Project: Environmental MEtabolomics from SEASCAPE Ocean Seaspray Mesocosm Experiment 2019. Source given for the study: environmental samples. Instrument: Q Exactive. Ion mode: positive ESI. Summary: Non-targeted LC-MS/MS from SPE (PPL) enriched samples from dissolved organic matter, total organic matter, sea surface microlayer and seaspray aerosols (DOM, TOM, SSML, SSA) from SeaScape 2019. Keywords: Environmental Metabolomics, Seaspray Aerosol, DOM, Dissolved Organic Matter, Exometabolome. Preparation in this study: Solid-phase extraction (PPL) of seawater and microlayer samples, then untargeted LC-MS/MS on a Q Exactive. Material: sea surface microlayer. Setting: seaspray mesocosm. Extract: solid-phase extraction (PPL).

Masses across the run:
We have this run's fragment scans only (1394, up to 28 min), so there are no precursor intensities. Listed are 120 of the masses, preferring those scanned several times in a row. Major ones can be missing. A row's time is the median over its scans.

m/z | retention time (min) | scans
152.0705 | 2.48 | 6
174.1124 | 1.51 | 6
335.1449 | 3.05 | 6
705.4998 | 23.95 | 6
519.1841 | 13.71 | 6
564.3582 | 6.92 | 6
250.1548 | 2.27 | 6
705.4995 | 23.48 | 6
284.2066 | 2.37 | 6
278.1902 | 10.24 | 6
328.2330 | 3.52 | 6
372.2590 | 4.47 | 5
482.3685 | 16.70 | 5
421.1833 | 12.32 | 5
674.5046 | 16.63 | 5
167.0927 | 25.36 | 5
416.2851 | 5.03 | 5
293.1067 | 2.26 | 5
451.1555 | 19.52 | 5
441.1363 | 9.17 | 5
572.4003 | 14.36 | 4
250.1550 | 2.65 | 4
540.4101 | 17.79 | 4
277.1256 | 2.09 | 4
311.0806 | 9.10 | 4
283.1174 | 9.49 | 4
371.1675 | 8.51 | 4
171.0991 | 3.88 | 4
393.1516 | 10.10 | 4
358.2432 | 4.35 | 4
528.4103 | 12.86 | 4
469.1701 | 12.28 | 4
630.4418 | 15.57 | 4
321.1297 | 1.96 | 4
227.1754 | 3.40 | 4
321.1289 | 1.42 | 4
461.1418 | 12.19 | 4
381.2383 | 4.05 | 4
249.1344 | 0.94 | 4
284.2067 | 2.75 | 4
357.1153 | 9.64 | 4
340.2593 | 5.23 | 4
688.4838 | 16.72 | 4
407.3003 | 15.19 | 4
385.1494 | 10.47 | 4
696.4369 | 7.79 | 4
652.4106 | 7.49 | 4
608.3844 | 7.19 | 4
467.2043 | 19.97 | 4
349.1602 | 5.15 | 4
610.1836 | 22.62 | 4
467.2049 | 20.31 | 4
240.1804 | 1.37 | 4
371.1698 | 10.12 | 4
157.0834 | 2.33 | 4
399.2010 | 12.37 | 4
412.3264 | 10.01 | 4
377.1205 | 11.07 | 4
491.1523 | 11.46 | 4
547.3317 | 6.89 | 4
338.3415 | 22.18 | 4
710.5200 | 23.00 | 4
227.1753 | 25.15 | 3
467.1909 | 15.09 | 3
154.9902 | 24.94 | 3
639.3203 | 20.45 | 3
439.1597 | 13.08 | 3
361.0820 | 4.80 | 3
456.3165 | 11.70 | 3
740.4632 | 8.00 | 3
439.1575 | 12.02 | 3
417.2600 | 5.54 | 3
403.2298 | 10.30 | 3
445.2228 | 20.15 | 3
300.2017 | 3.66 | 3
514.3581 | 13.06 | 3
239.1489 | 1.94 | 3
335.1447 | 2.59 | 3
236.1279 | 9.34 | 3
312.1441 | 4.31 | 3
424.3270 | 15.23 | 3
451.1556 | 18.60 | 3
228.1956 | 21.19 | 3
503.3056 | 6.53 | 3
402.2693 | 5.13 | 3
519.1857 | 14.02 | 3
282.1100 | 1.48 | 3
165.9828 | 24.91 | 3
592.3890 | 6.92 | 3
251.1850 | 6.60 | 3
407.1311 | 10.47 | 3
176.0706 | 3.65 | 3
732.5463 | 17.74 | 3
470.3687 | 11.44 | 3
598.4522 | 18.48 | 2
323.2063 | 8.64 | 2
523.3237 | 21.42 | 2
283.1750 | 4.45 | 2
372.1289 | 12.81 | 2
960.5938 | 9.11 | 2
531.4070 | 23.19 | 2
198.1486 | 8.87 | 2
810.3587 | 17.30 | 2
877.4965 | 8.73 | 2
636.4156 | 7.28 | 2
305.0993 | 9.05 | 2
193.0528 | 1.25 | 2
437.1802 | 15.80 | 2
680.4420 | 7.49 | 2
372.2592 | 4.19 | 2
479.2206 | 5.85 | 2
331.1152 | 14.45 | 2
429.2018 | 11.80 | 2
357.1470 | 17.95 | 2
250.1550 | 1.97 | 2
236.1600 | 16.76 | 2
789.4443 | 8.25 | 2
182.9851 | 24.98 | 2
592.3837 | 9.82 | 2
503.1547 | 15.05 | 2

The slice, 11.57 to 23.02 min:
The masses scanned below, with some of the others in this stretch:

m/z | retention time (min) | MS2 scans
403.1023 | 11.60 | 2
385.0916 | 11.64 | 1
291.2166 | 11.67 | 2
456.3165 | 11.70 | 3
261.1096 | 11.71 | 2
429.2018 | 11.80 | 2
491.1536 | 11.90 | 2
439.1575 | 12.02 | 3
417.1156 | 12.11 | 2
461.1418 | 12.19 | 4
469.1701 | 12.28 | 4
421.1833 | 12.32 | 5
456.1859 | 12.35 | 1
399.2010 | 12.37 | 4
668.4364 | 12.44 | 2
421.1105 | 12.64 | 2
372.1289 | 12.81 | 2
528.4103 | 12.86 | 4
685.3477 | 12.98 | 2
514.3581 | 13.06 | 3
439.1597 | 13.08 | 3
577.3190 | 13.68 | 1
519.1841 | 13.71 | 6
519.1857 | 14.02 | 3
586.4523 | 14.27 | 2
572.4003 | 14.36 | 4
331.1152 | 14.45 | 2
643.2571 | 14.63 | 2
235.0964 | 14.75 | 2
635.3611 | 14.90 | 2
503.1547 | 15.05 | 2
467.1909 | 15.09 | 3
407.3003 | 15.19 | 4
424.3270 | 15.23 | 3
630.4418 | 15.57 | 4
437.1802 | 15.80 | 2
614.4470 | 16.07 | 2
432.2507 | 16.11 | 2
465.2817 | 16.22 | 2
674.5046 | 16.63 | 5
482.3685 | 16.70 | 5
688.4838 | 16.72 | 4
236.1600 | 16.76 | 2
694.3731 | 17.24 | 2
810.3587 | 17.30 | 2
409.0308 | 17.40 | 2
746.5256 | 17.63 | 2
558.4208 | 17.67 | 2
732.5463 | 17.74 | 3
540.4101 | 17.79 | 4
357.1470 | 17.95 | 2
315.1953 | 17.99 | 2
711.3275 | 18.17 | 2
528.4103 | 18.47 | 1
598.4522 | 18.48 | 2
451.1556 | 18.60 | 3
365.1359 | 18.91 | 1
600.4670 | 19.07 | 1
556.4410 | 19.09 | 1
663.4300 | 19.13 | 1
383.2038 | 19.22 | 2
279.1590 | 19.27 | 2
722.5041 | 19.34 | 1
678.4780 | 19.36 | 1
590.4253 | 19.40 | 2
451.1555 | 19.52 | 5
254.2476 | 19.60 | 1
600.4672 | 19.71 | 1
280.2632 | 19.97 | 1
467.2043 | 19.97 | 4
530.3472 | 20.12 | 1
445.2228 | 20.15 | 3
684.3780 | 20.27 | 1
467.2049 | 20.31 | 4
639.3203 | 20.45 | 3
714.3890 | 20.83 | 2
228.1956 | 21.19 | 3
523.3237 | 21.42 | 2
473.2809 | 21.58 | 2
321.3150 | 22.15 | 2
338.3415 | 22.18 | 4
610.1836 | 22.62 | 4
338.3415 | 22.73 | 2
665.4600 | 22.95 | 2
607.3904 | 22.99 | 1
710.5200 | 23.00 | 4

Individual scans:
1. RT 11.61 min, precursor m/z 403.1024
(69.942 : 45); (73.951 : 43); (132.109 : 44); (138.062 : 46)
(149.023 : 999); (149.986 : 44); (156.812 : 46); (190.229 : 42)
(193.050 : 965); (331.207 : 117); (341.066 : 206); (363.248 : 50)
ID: C20H19O9+; most likely C20H18O9 as [M+H]+. No structure assigned.
Assigned peaks: m/z 149.023 C8H5O3+; m/z 193.050 C10H9O4+; m/z 341.066 C18H13O7+ (C2H6O2 lost)
Ranked candidates for C20H18O9 [M+H]+: O=C(O)c1ccc(C(=O)OCCOC(=O)c2ccc(C(=O)OCCO)cc2)cc1: 25%; O=C(O)c1ccccc1C(=O)OCCOCCOC(=O)c1ccccc1C(=O)O: 5%; O=C(O)c1ccccc1C(=O)OCCOC(=O)c1ccccc1C(=O)OCCO (in silico): 3%; something else: 67%

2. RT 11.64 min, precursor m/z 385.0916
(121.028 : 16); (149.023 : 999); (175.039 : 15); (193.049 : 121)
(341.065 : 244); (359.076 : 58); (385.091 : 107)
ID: The ion is C20H17O8+.
Assigned peaks: m/z 149.023 C8H5O3+; m/z 193.049 C10H9O4+ (C10H8O4 lost); m/z 341.065 C18H13O7+ (C2H4O lost); m/z 359.076 C18H15O8+ (C2H2 lost); m/z 385.091 C20H17O8+ precursor

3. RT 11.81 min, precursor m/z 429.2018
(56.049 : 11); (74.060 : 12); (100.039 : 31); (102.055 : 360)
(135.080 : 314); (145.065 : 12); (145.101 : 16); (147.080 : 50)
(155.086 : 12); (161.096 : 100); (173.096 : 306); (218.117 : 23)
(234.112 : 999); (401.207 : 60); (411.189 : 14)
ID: C23H29N2O6+; most likely C23H28N2O6 as [M+H]+. No structure assigned.
Assigned peaks: m/z 102.055 C4H8NO2+; m/z 135.080 C9H11O+; m/z 147.080 C10H11O+; m/z 161.096 C11H13O+; m/z 173.096 C12H13O+; m/z 234.112 C13H16NO3+ (C10H13NO3 lost); m/z 401.207 C22H29N2O5+ (CO lost)
Ranked candidates for C23H28N2O6 [M+H]+: CC(C)(c1ccc(OCC(O)CNC=O)cc1)c1ccc(OCC2CNC(=O)O2)cc1 (in silico): 15%; something else: 85%

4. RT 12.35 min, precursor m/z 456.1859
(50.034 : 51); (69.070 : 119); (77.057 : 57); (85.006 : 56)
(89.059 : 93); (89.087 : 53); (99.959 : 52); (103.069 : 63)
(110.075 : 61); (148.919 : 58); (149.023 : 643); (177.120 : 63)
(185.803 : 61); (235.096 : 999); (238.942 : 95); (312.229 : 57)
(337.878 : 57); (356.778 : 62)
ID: Best ion formula, uncertain: C21H30NO10+.
Assigned peaks: m/z 69.070 C5H9+; m/z 89.059 C4H9O2+; m/z 149.023 C8H5O3+; m/z 235.096 C13H15O4+

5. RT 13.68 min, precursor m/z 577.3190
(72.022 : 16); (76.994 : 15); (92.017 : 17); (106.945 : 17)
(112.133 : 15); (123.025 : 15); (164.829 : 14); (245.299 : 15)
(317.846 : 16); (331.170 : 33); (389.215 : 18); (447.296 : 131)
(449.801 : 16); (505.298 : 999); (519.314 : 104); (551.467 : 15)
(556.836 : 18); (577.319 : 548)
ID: C26H50NaO12+; most likely C26H50O12 as [M+Na]+. No structure assigned.
Assigned peaks: m/z 519.314 C24H48NaO10+ (C2H2O2 lost); m/z 577.319 C26H50NaO12+ precursor
Ranked candidates for C26H50O12 [M+Na]+: CCCCCCC(=O)OCCOCCOCCOCCOCCOCCOCCOCCOCCC(=O)O: 10%; CCCCCCCC(=O)OCCOCCOCCOCCOCCOCCOCCOCCOCC(=O)O: 3%; something else: 87%

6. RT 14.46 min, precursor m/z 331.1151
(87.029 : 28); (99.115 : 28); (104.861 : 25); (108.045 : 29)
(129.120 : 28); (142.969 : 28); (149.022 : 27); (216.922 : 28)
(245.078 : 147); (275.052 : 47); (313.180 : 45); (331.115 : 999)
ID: Best ion formula, uncertain: C16H20NaO6+.

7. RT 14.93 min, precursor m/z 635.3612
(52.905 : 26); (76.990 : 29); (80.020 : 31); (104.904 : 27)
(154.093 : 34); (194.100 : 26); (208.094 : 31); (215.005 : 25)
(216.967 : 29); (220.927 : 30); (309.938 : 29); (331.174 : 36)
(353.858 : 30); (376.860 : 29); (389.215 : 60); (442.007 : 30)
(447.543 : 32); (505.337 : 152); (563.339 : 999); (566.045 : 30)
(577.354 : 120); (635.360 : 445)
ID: Best ion formula, uncertain: C29H56NaO13+. Another ion of the same compound would help confirm this.
Assigned peaks: m/z 389.215 C19H33O8+; m/z 505.337 C26H49O9+ (C3H7NaO4 lost); m/z 563.339 C26H52NaO11+ (C3H4O2 lost); m/z 577.354 C27H54NaO11+ (C2H2O2 lost); m/z 635.360 C29H56NaO13+ precursor

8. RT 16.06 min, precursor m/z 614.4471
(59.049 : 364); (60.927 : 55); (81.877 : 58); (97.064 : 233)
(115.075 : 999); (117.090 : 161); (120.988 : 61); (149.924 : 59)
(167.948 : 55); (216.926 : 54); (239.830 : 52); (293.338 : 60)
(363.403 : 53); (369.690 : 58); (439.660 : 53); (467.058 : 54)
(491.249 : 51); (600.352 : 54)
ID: C30H64NO11+; most likely C30H60O11 as [M+NH4]+. No structure assigned. Likely class: Organooxygen compounds. A better scan would help confirm this.
Assigned peaks: m/z 59.049 C3H7O+; m/z 97.064 C6H9O+; m/z 115.075 C6H11O2+; m/z 117.090 C6H13O2+
Ranked candidates for C30H60O11 [M+NH4]+: CC(O)COC(C)COC(C)COC(C)COC(C)COC(C)COC(C)COC(C)COC(C)COCC1CO1 (in silico): 14%; CC(CO)OCC(C)OCC(C)OCC(C)OCC(C)OCC(C)OCC(C)OCC(C)OCC(C)OCC1CO1 (in silico): 5%; something else: 81%

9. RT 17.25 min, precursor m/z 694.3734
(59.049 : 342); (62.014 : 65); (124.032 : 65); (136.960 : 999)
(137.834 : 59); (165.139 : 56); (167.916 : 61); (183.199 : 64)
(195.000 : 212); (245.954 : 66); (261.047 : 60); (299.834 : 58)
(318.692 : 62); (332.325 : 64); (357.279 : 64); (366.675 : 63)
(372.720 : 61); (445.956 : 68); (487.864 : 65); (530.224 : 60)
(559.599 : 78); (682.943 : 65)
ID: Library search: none. No confident formula. Fragments with one fitting formula: 165.139 C10H17N2+, 59.049 C3H7O+.

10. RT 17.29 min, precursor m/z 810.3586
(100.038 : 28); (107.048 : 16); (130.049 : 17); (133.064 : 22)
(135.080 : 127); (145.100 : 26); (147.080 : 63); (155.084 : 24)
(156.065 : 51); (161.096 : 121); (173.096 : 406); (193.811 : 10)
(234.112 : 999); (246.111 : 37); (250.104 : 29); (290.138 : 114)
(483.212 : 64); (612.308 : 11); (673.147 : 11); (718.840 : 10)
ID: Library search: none. No confident formula. Fragments with one fitting formula: 156.065 C7H10NO3+, 135.080 C9H11O+.

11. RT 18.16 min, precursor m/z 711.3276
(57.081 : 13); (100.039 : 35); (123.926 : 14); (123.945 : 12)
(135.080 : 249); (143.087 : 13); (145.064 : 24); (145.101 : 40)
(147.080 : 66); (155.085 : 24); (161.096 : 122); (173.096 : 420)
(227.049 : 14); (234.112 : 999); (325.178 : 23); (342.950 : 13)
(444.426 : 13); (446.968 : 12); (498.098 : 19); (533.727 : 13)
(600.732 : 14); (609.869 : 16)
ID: Best ion formula, uncertain: C41H47N2O9+. A better scan would help confirm this.
Assigned peaks: m/z 135.080 C9H11O+; m/z 147.080 C10H11O+; m/z 161.096 C11H13O+; m/z 173.096 C12H13O+; m/z 234.112 C13H16NO3+

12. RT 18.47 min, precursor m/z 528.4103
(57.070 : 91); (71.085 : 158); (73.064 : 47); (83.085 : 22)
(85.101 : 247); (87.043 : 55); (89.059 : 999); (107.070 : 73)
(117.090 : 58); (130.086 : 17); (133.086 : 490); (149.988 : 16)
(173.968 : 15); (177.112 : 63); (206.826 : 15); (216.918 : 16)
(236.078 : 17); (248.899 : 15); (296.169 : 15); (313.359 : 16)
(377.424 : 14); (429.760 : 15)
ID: [M+NH4]+ of C26H54O9; probably CCCCCCCCCCOCCOCCOCCOCCOCCOCCOCCOCCO or a near isomer. Likely class: Organooxygen compounds.
Assigned peaks: m/z 57.070 C4H9+; m/z 71.085 C5H11+; m/z 73.064 C4H9O+; m/z 85.101 C6H13+; m/z 87.043 C4H7O2+; m/z 89.059 C4H9O2+; m/z 107.070 C4H11O3+; m/z 117.090 C6H13O2+; m/z 133.086 C6H13O3+; m/z 177.112 C8H17O4+

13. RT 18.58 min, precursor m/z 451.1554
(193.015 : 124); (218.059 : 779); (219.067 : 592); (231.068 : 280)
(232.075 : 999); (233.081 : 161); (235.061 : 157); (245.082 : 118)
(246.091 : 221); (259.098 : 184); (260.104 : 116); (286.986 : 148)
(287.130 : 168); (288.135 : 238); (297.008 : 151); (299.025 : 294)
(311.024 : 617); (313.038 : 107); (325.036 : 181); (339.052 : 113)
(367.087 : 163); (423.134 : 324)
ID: Reads as iron adduct ion (FeC17H35N2O6S+).

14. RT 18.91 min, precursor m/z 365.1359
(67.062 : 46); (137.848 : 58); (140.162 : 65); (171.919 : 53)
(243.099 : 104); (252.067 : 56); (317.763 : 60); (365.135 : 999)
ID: Best ion formula, uncertain: C20H22NaO5+.

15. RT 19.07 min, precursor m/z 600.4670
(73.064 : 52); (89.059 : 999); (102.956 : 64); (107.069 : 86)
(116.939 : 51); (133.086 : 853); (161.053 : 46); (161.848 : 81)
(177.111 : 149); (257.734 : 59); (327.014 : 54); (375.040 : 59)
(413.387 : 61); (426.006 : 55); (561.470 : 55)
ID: [M+NH4]+ of C30H62O10; probably Polidocanol, CCCCCCCCCCCCOCCOCCOCCOCCOCCOCCOCCOCCOCCO or a near isomer. Likely class: Organooxygen compounds.
Assigned peaks: m/z 73.064 C4H9O+; m/z 89.059 C4H9O2+; m/z 107.069 C4H11O3+; m/z 133.086 C6H13O3+

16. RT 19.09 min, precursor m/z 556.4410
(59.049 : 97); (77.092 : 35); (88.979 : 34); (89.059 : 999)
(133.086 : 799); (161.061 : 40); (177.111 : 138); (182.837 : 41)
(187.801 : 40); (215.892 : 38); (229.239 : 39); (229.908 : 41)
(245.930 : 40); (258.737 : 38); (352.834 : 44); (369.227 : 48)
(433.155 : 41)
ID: [M+NH4]+ of C28H58O9; probably Octaethylene glycol monododecyl ether, CCCCCCCCCCCCOCCOCCOCCOCCOCCOCCOCCOCCO or a near isomer. Likely class: Organooxygen compounds.
Assigned peaks: m/z 59.049 C3H7O+; m/z 89.059 C4H9O2+; m/z 133.086 C6H13O3+; m/z 177.111 C8H17O4+

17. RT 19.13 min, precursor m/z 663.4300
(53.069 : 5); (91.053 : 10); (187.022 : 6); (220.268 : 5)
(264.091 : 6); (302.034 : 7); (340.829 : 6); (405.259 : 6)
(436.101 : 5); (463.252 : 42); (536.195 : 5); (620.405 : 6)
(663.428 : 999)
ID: Best ion formula, uncertain: C32H64NaO12+. Another ion of the same compound would help confirm this.

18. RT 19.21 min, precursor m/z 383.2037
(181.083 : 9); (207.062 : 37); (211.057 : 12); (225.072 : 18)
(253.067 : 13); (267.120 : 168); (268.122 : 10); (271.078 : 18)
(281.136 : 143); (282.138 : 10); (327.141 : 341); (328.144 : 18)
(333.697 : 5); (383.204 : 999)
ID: Likely Tributyl citrate, CCCCOC(=O)CC(O)(CC(=O)OCCCC)C(=O)OCCCC (C18H32O7, [M+Na]+). Likely class: Carboxylic acids and derivatives.
Assigned peaks: m/z 207.062 C9H12NaO4+ (C9H20O3 lost); m/z 225.072 C9H14NaO5+ (C9H18O2 lost); m/z 267.120 C12H20NaO5+ (C6H12O2 lost); m/z 271.078 C10H16NaO7+ (C8H16 lost); m/z 281.136 C13H22NaO5+ (C5H10O2 lost); m/z 327.141 C14H24NaO7+ (C4H8 lost); m/z 383.204 C18H32NaO7+ precursor
Ranked candidates for C18H32O7 [M+Na]+: Tributyl citrate, CCCCOC(=O)CC(O)(CC(=O)OCCCC)C(=O)OCCCC: 88%; tris(2-methylpropyl) 2-hydroxypropane-1,2,3-tricarboxylate, CC(C)COC(=O)CC(O)(CC(=O)OCC(C)C)C(=O)OCC(C)C: 6%; something else: 6%

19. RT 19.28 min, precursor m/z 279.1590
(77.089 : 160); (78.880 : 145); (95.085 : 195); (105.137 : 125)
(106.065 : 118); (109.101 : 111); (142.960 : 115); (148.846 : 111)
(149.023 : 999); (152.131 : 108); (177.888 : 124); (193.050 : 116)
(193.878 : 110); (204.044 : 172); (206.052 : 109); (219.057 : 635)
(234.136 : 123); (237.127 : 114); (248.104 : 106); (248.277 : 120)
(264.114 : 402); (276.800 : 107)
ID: C16H23O4+; most likely C16H22O4 as [M+H]+. No structure assigned.

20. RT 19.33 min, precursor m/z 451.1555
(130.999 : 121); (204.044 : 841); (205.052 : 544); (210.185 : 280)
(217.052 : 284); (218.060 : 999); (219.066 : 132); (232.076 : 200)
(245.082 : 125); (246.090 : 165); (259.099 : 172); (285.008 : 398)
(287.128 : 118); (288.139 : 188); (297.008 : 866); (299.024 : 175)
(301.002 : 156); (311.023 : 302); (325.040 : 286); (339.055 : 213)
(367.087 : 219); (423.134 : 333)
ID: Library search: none. Ranked ion formulas (unconfirmed): C17H27N2O12+, score 0.55. Top candidate: [M+H]+ of C17H26N2O12. Assuming C17H27N2O12+: fragment formulas: 367.087 C13H19O12+, 339.055 C11H15O12+, 325.040 C10H13O12+, 311.023 C9H11O12+, 299.024 C8H11O12+, 297.008 C8H9O12+, 285.008 C7H9O12+, 232.076 C16H10NO+, 218.060 C15H8NO+, 210.185 C13H24NO+.

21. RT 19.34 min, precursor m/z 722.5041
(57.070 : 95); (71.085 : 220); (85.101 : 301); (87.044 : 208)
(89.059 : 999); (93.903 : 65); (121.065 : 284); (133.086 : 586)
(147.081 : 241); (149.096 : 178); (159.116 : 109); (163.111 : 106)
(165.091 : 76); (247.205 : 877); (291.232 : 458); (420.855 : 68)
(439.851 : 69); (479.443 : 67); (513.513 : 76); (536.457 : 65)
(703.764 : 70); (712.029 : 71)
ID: [M+NH4]+ of C37H68O12; a weak lead is CCCCCCCCCc1ccc(OCCOCCOCCOCCOCCOCCOCCOCCOCCOCCOCCO)cc1 or something close to it. Likely class: Phenol ethers.
Assigned peaks: m/z 57.070 C4H9+; m/z 71.085 C5H11+; m/z 85.101 C6H13+; m/z 87.044 C4H7O2+; m/z 89.059 C4H9O2+; m/z 121.065 C8H9O+; m/z 133.086 C6H13O3+; m/z 147.081 C10H11O+; m/z 149.096 C10H13O+; m/z 159.116 C12H15+; m/z 163.111 C11H15O+; m/z 165.091 C10H13O2+; m/z 247.205 C17H27O+; m/z 291.232 C19H31O2+
Ranked candidates for C37H68O12 [M+NH4]+: CCCCCCCCCc1ccc(OCCOCCOCCOCCOCCOCCOCCOCCOCCOCCOCCO)cc1: 37%; CCCCCCC(C)(C)c1ccc(OCCOCCOCCOCCOCCOCCOCCOCCOCCOCCOCCO)cc1: 11%; CCC(C)CCC(CC)c1ccc(OCCOCCOCCOCCOCCOCCOCCOCCOCCOCCOCCO)cc1: 6%; something else: 46%

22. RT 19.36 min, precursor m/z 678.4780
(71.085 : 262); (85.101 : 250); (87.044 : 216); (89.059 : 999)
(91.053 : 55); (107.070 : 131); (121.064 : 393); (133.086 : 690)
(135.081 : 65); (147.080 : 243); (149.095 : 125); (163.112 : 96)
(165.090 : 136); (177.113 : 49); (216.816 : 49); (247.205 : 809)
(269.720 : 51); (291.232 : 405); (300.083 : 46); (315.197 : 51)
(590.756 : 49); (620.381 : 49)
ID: C35H68NO11+; most likely C35H64O11 as [M+NH4]+. No structure assigned. Likely class: Phenol ethers.
Assigned peaks: m/z 71.085 C5H11+; m/z 85.101 C6H13+; m/z 87.044 C4H7O2+; m/z 89.059 C4H9O2+; m/z 91.053 C7H7+; m/z 107.070 C4H11O3+; m/z 121.064 C8H9O+; m/z 133.086 C6H13O3+; m/z 135.081 C9H11O+; m/z 147.080 C10H11O+; m/z 149.095 C10H13O+; m/z 163.112 C11H15O+; m/z 165.090 C10H13O2+; m/z 247.205 C17H27O+; m/z 291.232 C19H31O2+
Ranked candidates for C35H64O11 [M+NH4]+: CCCCCCCCCc1ccc(OCCOCCOCCOCCOCCOCCOCCOCCOCCOCCO)cc1: 29%; CCCCCCC(C)(C)c1ccc(OCCOCCOCCOCCOCCOCCOCCOCCOCCOCCO)cc1: 14%; CC(C)C(C)CC(C)(C)c1ccc(OCCOCCOCCOCCOCCOCCOCCOCCOCCOCCO)cc1: 6%; CC(C)CCCCCCc1ccc(OCCOCCOCCOCCOCCOCCOCCOCCOCCOCCO)cc1: 3%; something else: 48%

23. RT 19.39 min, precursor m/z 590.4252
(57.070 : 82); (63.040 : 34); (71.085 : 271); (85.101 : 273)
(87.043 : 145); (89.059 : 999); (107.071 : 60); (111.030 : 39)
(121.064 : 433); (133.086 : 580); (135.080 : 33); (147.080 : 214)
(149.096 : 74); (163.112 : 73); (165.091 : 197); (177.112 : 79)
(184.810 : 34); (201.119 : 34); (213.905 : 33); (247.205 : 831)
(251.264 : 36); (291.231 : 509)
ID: [M+NH4]+ of C31H56O9; a weak lead is CCCCCCCCCc1ccc(OCCOCCOCCOCCOCCOCCOCCOCCO)cc1 or something close to it. Likely class: Phenol ethers.
Assigned peaks: m/z 57.070 C4H9+; m/z 71.085 C5H11+; m/z 85.101 C6H13+; m/z 87.043 C4H7O2+; m/z 107.071 C4H11O3+; m/z 121.064 C8H9O+; m/z 147.080 C10H11O+; m/z 149.096 C10H13O+; m/z 163.112 C11H15O+; m/z 165.091 C10H13O2+; m/z 247.205 C17H27O+; m/z 291.231 C19H31O2+
Ranked candidates for C31H56O9 [M+NH4]+: CCCCCCCCCc1ccc(OCCOCCOCCOCCOCCOCCOCCOCCO)cc1: 30%; CCCCCCC(C)(C)c1ccc(OCCOCCOCCOCCOCCOCCOCCOCCO)cc1: 20%; something else: 50%

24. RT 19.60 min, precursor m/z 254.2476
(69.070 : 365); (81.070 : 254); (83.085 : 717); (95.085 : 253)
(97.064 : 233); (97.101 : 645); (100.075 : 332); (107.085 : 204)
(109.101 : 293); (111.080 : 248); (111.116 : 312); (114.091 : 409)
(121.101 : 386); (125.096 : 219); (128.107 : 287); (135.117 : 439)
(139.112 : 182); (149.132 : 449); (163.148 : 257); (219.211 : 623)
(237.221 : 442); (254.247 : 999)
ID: C16H32NO+; most likely C16H31NO as [M+H]+. No structure assigned. Likely class: Fatty Acyls.
Assigned peaks: m/z 69.070 C5H9+ (C11H23NO lost); m/z 81.070 C6H9+ (C10H23NO lost); m/z 83.085 C6H11+ (C10H21NO lost); m/z 95.085 C7H11+ (C9H21NO lost); m/z 97.064 C6H9O+ (C10H23N lost); m/z 97.101 C7H13+ (C9H19NO lost); m/z 100.075 C5H10NO+ (C11H22 lost); m/z 107.085 C8H11+; m/z 109.101 C8H13+ (C8H19NO lost); m/z 111.080 C7H11O+ (C9H21N lost); m/z 111.116 C8H15+ (C8H17NO lost); m/z 114.091 C6H12NO+ (C10H20 lost); m/z 121.101 C9H13+; m/z 125.096 C8H13O+ (C8H19N lost); m/z 128.107 C7H14NO+ (C9H18 lost); m/z 135.117 C10H15+; m/z 139.112 C9H15O+ (C7H17N lost); m/z 219.211 C16H27+ (H2O + NH3 lost); m/z 237.221 C16H29O+ (NH3 lost); m/z 254.247 C16H32NO+ precursor

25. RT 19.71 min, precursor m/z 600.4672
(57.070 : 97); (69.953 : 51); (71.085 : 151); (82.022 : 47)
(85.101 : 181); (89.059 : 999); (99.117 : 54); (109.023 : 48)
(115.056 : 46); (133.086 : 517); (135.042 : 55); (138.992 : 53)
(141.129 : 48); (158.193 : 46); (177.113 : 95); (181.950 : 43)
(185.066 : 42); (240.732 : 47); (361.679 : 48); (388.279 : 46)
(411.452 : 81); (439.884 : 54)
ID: [M+NH4]+ of C30H62O10; a weak lead is Polidocanol, CCCCCCCCCCCCOCCOCCOCCOCCOCCOCCOCCOCCOCCO or something close to it. Likely class: Organooxygen compounds.
Assigned peaks: m/z 57.070 C4H9+; m/z 71.085 C5H11+; m/z 85.101 C6H13+; m/z 89.059 C4H9O2+; m/z 99.117 C7H15+; m/z 133.086 C6H13O3+; m/z 177.113 C8H17O4+

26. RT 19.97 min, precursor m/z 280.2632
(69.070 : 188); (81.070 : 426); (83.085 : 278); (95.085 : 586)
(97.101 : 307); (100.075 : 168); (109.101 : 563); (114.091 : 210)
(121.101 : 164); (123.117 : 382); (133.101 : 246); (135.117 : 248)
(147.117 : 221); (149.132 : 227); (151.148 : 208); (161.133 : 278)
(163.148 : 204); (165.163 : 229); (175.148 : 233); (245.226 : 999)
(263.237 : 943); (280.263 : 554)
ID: Likely the lipid FA 18:2 amide (C18H33NO, [M+H]+).
Assigned peaks: m/z 69.070 C5H9+; m/z 81.070 C6H9+ (C12H25NO lost); m/z 83.085 C6H11+ (C12H23NO lost); m/z 95.085 C7H11+ (C11H23NO lost); m/z 97.101 C7H13+ (C11H21NO lost); m/z 100.075 C5H10NO+ (C13H24 lost); m/z 109.101 C8H13+ (C10H21NO lost); m/z 114.091 C6H12NO+ (C12H22 lost); m/z 121.101 C9H13+ (C9H21NO lost); m/z 123.117 C9H15+ (C9H19NO lost); m/z 133.101 C10H13+; m/z 135.117 C10H15+ (C8H19NO lost); m/z 147.117 C11H15+; m/z 149.132 C11H17+ (C7H17NO lost); m/z 151.148 C11H19+ (C7H15NO lost); m/z 163.148 C12H19+ (C6H15NO lost); m/z 165.163 C12H21+ (C6H13NO lost); m/z 245.226 C18H29+ (H2O + NH3 lost); m/z 263.237 C18H31O+ (NH3 lost); m/z 280.263 C18H34NO+ precursor

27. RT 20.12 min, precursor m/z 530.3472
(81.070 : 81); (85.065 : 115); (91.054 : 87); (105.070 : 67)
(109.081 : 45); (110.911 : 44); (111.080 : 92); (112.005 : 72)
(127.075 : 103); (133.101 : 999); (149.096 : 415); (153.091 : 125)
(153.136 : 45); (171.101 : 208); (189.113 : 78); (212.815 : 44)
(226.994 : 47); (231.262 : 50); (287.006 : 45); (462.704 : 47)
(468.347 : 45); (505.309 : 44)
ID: C31H48NO6+; most likely C31H44O6 as [M+NH4]+. No structure assigned. Likely class: Benzene and substituted derivatives.
Assigned peaks: m/z 81.070 C6H9+; m/z 85.065 C5H9O+; m/z 91.054 C7H7+; m/z 105.070 C8H9+; m/z 111.080 C7H11O+; m/z 127.075 C7H11O2+; m/z 133.101 C10H13+; m/z 149.096 C10H13O+; m/z 153.091 C9H13O2+; m/z 171.101 C9H15O3+; m/z 468.347 C30H46NO3+ (CH2O3 lost)

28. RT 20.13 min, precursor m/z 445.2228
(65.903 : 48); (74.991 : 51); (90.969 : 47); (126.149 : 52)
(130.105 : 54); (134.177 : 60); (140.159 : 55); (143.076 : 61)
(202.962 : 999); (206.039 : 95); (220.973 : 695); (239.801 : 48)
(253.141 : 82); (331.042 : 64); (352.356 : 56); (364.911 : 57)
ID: C20H38NaO7S+; most likely C20H38O7S as [M+Na]+. No structure assigned. Likely class: Fatty Acyls.
Assigned peaks: m/z 74.991 C2H3OS+; m/z 202.962 C4H4NaO6S+; m/z 220.973 C4H6NaO7S+; m/z 253.141 C12H22NaO4+ (C8H16O3S lost)
Ranked candidates for C20H38O7S [M+Na]+: Docusate, CCCCC(CC)COC(=O)CC(C(=O)OCC(CC)CCCC)S(=O)(=O)O: 39%; CCC(C)CCC(C)OC(=O)CC(C(=O)OC(C)CCC(C)CC)S(=O)(=O)O: 5%; CCCCCC(C)(C)OC(=O)CC(C(=O)OC(C)(C)CCCCC)S(=O)(=O)O: 4%; 4-hexadecoxy-4-oxo-3-sulfobutanoic acid, CCCCCCCCCCCCCCCCOC(=O)C(CC(=O)O)S(=O)(=O)O: 4%; CCCCC(C)(CC)OC(=O)CC(C(=O)OC(C)(CC)CCCC)S(=O)(=O)O: 3%; something else: 45%

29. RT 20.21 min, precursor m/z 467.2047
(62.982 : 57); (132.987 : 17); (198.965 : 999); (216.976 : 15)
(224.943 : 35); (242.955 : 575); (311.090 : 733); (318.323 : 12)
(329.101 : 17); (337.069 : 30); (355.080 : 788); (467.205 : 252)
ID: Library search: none. Ranked ion formulas (unconfirmed): C19H35N2O9S+, score 0.21.

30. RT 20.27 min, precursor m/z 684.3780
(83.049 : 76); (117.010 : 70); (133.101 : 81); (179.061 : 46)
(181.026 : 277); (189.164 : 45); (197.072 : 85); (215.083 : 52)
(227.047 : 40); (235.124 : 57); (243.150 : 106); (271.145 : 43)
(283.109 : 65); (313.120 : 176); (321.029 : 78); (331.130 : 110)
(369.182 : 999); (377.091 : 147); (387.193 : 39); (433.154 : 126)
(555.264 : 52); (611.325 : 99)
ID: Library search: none. Ranked ion formulas (unconfirmed): C35H60NO8P2+, score 0.34. Fragments with one fitting formula: 133.101 C10H13+, 83.049 C5H7O+.

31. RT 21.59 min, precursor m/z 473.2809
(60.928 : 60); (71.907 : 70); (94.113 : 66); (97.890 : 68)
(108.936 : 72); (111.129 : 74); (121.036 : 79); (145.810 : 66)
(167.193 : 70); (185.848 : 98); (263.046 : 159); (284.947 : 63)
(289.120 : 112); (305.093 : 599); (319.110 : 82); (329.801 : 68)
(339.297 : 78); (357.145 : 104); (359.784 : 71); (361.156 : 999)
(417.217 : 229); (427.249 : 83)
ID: Best ion formula, uncertain: C28H42O4P+.
Assigned peaks: m/z 263.046 C13H12O4P+; m/z 305.093 C16H18O4P+ (C12H24 lost); m/z 361.156 C20H26O4P+ (C8H16 lost); m/z 417.217 C24H34O4P+ (C4H8 lost)
Ranked candidates for C28H41O4P [M+H]+: CC(C)(C)c1cc2c(c(C(C)(C)C)c1)OP(=O)(O)Oc1c-2cc(C(C)(C)C)cc1C(C)(C)C: 34%; something else: 66%

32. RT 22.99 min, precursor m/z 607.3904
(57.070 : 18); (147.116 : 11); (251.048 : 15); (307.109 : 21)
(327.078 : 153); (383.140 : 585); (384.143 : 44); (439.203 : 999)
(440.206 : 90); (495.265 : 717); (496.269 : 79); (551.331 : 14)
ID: C38H56O4P+; most likely C38H55O4P as [M+H]+. No structure assigned. Likely class: Organic phosphoric acids and derivatives.
Assigned peaks: m/z 327.078 C18H16O4P+; m/z 383.140 C22H24O4P+; m/z 439.203 C26H32O4P+ (C12H24 lost); m/z 495.265 C30H40O4P+ (C8H16 lost)
Ranked candidates for C38H55O4P [M+H]+: CC(C)(C)c1ccc(OP(=O)(Oc2ccc(C(C)(C)C)cc2C(C)(C)C)Oc2ccc(C(C)(C)C)cc2C(C)(C)C)cc1 (in silico): 20%; something else: 80%

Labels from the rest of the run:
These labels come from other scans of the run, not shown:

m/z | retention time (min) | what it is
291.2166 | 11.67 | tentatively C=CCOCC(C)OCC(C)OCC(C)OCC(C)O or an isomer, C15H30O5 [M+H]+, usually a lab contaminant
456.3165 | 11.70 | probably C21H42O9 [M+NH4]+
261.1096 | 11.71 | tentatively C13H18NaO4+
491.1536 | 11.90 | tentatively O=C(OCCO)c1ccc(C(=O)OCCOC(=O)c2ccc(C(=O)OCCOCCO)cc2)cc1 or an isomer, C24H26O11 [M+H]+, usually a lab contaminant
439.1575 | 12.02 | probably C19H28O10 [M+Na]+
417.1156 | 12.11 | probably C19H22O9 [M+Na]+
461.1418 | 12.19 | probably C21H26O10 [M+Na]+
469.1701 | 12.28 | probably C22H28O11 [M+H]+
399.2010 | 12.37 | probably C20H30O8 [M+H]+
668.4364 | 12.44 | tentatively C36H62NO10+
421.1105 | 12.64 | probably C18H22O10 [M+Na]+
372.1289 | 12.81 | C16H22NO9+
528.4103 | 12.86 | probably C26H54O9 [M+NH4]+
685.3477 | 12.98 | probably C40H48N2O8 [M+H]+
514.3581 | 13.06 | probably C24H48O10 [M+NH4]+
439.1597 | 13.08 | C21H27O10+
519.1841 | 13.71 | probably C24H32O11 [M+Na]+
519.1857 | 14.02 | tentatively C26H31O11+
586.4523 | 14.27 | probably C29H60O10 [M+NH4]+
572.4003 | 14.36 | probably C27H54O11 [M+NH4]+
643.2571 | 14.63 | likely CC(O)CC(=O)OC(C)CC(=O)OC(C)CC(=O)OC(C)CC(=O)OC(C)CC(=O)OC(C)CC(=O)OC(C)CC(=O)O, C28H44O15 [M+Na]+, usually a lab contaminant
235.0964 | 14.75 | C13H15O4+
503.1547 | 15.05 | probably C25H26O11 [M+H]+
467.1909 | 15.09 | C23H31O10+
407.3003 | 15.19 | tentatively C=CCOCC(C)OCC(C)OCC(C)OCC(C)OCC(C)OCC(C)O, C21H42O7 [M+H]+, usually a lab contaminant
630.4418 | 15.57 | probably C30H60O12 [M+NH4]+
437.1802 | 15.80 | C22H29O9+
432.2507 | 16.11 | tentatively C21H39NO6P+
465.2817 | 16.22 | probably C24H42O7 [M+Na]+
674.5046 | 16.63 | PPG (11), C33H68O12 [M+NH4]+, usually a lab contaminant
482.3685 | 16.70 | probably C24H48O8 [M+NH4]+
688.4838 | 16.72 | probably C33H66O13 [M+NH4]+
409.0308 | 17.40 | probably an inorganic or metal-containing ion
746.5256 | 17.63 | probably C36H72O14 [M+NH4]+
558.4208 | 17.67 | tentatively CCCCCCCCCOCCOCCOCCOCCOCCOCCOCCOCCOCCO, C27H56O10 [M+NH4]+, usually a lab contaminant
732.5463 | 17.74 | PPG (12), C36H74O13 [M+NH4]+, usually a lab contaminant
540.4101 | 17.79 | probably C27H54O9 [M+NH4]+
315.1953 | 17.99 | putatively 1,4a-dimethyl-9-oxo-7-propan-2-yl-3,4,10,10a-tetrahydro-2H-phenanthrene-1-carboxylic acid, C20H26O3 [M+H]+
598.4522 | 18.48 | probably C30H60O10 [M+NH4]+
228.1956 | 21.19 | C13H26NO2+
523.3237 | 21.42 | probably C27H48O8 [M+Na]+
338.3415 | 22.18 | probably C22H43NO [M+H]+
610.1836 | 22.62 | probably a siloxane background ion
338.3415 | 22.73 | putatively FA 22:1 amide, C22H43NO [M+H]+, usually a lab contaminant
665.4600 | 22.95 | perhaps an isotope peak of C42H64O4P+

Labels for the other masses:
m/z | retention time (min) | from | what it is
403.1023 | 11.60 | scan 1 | probably C20H18O9 [M+H]+
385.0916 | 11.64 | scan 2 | C20H17O8+
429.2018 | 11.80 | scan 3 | probably C23H28N2O6 [M+H]+
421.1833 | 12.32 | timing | probably [M+Na]+ of the molecule that gives 399.2010 (C20H30O8)
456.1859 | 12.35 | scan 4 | tentatively C21H30NO10+
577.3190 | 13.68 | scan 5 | probably C26H50O12 [M+Na]+
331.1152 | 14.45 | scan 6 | tentatively C16H20NaO6+
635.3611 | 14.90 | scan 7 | tentatively C29H56NaO13+
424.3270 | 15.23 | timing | probably [M+NH4]+ of the molecule that gives 407.3003 (tentatively C=CCOCC(C)OCC(C)OCC(C)OCC(C)OCC(C)OCC(C)O), usually a lab contaminant
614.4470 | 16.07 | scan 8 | probably C30H60O11 [M+NH4]+
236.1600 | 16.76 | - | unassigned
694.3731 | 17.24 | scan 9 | unassigned
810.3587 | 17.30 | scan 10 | unassigned
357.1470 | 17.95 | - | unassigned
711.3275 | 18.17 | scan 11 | tentatively C41H47N2O9+
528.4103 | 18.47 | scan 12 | likely CCCCCCCCCCOCCOCCOCCOCCOCCOCCOCCOCCO or an isomer, C26H54O9 [M+NH4]+, usually a lab contaminant
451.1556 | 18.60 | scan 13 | probably an iron adduct ion
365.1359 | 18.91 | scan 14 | tentatively C20H22NaO5+
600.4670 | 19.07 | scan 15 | likely Polidocanol or an isomer, C30H62O10 [M+NH4]+, usually a lab contaminant
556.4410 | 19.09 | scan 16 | likely Octaethylene glycol monododecyl ether or an isomer, C28H58O9 [M+NH4]+, usually a lab contaminant
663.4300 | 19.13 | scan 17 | tentatively C32H64NaO12+
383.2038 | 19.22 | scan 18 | likely Tributyl citrate, C18H32O7 [M+Na]+, usually a lab contaminant
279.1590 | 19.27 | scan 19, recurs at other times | probably C16H22O4 [M+H]+ (perhaps background, or a peak's tail)
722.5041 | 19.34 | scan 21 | tentatively CCCCCCCCCc1ccc(OCCOCCOCCOCCOCCOCCOCCOCCOCCOCCOCCO)cc1 or an isomer, C37H68O12 [M+NH4]+, usually a lab contaminant
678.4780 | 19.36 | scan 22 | probably C35H64O11 [M+NH4]+, in a PEG-type series, so probably a contaminant
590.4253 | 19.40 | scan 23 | tentatively CCCCCCCCCc1ccc(OCCOCCOCCOCCOCCOCCOCCOCCO)cc1 or an isomer, C31H56O9 [M+NH4]+, usually a lab contaminant
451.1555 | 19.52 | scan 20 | unassigned
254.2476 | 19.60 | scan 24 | probably C16H31NO [M+H]+
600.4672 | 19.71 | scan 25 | tentatively Polidocanol or an isomer, C30H62O10 [M+NH4]+, usually a lab contaminant
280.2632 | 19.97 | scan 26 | likely FA 18:2 amide, C18H33NO [M+H]+
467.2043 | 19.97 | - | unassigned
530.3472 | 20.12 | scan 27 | probably C31H44O6 [M+NH4]+
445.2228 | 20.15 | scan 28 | probably C20H38O7S [M+Na]+
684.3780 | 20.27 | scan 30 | unassigned
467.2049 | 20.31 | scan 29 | unassigned
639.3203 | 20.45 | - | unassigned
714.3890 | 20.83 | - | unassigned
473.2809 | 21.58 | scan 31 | tentatively C28H42O4P+
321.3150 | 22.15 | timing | probably [M+H-NH3]+ of the molecule that gives 338.3415 (C22H43NO)
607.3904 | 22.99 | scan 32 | probably C38H55O4P [M+H]+
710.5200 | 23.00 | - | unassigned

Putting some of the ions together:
- At 12.37 min, 2 masses probably come from one molecule, C20H30O8: 399.2010 [M+H]+ and 421.1833 [M+Na]+.
- At 15.19 min, 2 masses probably come from one molecule, tentatively C=CCOCC(C)OCC(C)OCC(C)OCC(C)OCC(C)OCC(C)O (C21H42O7), usually a lab contaminant: 407.3003 [M+H]+ and 424.3270 [M+NH4]+.
- At 22.18 min, 2 masses probably come from one molecule, C22H43NO: 338.3415 [M+H]+ and 321.3150 [M+H-NH3]+.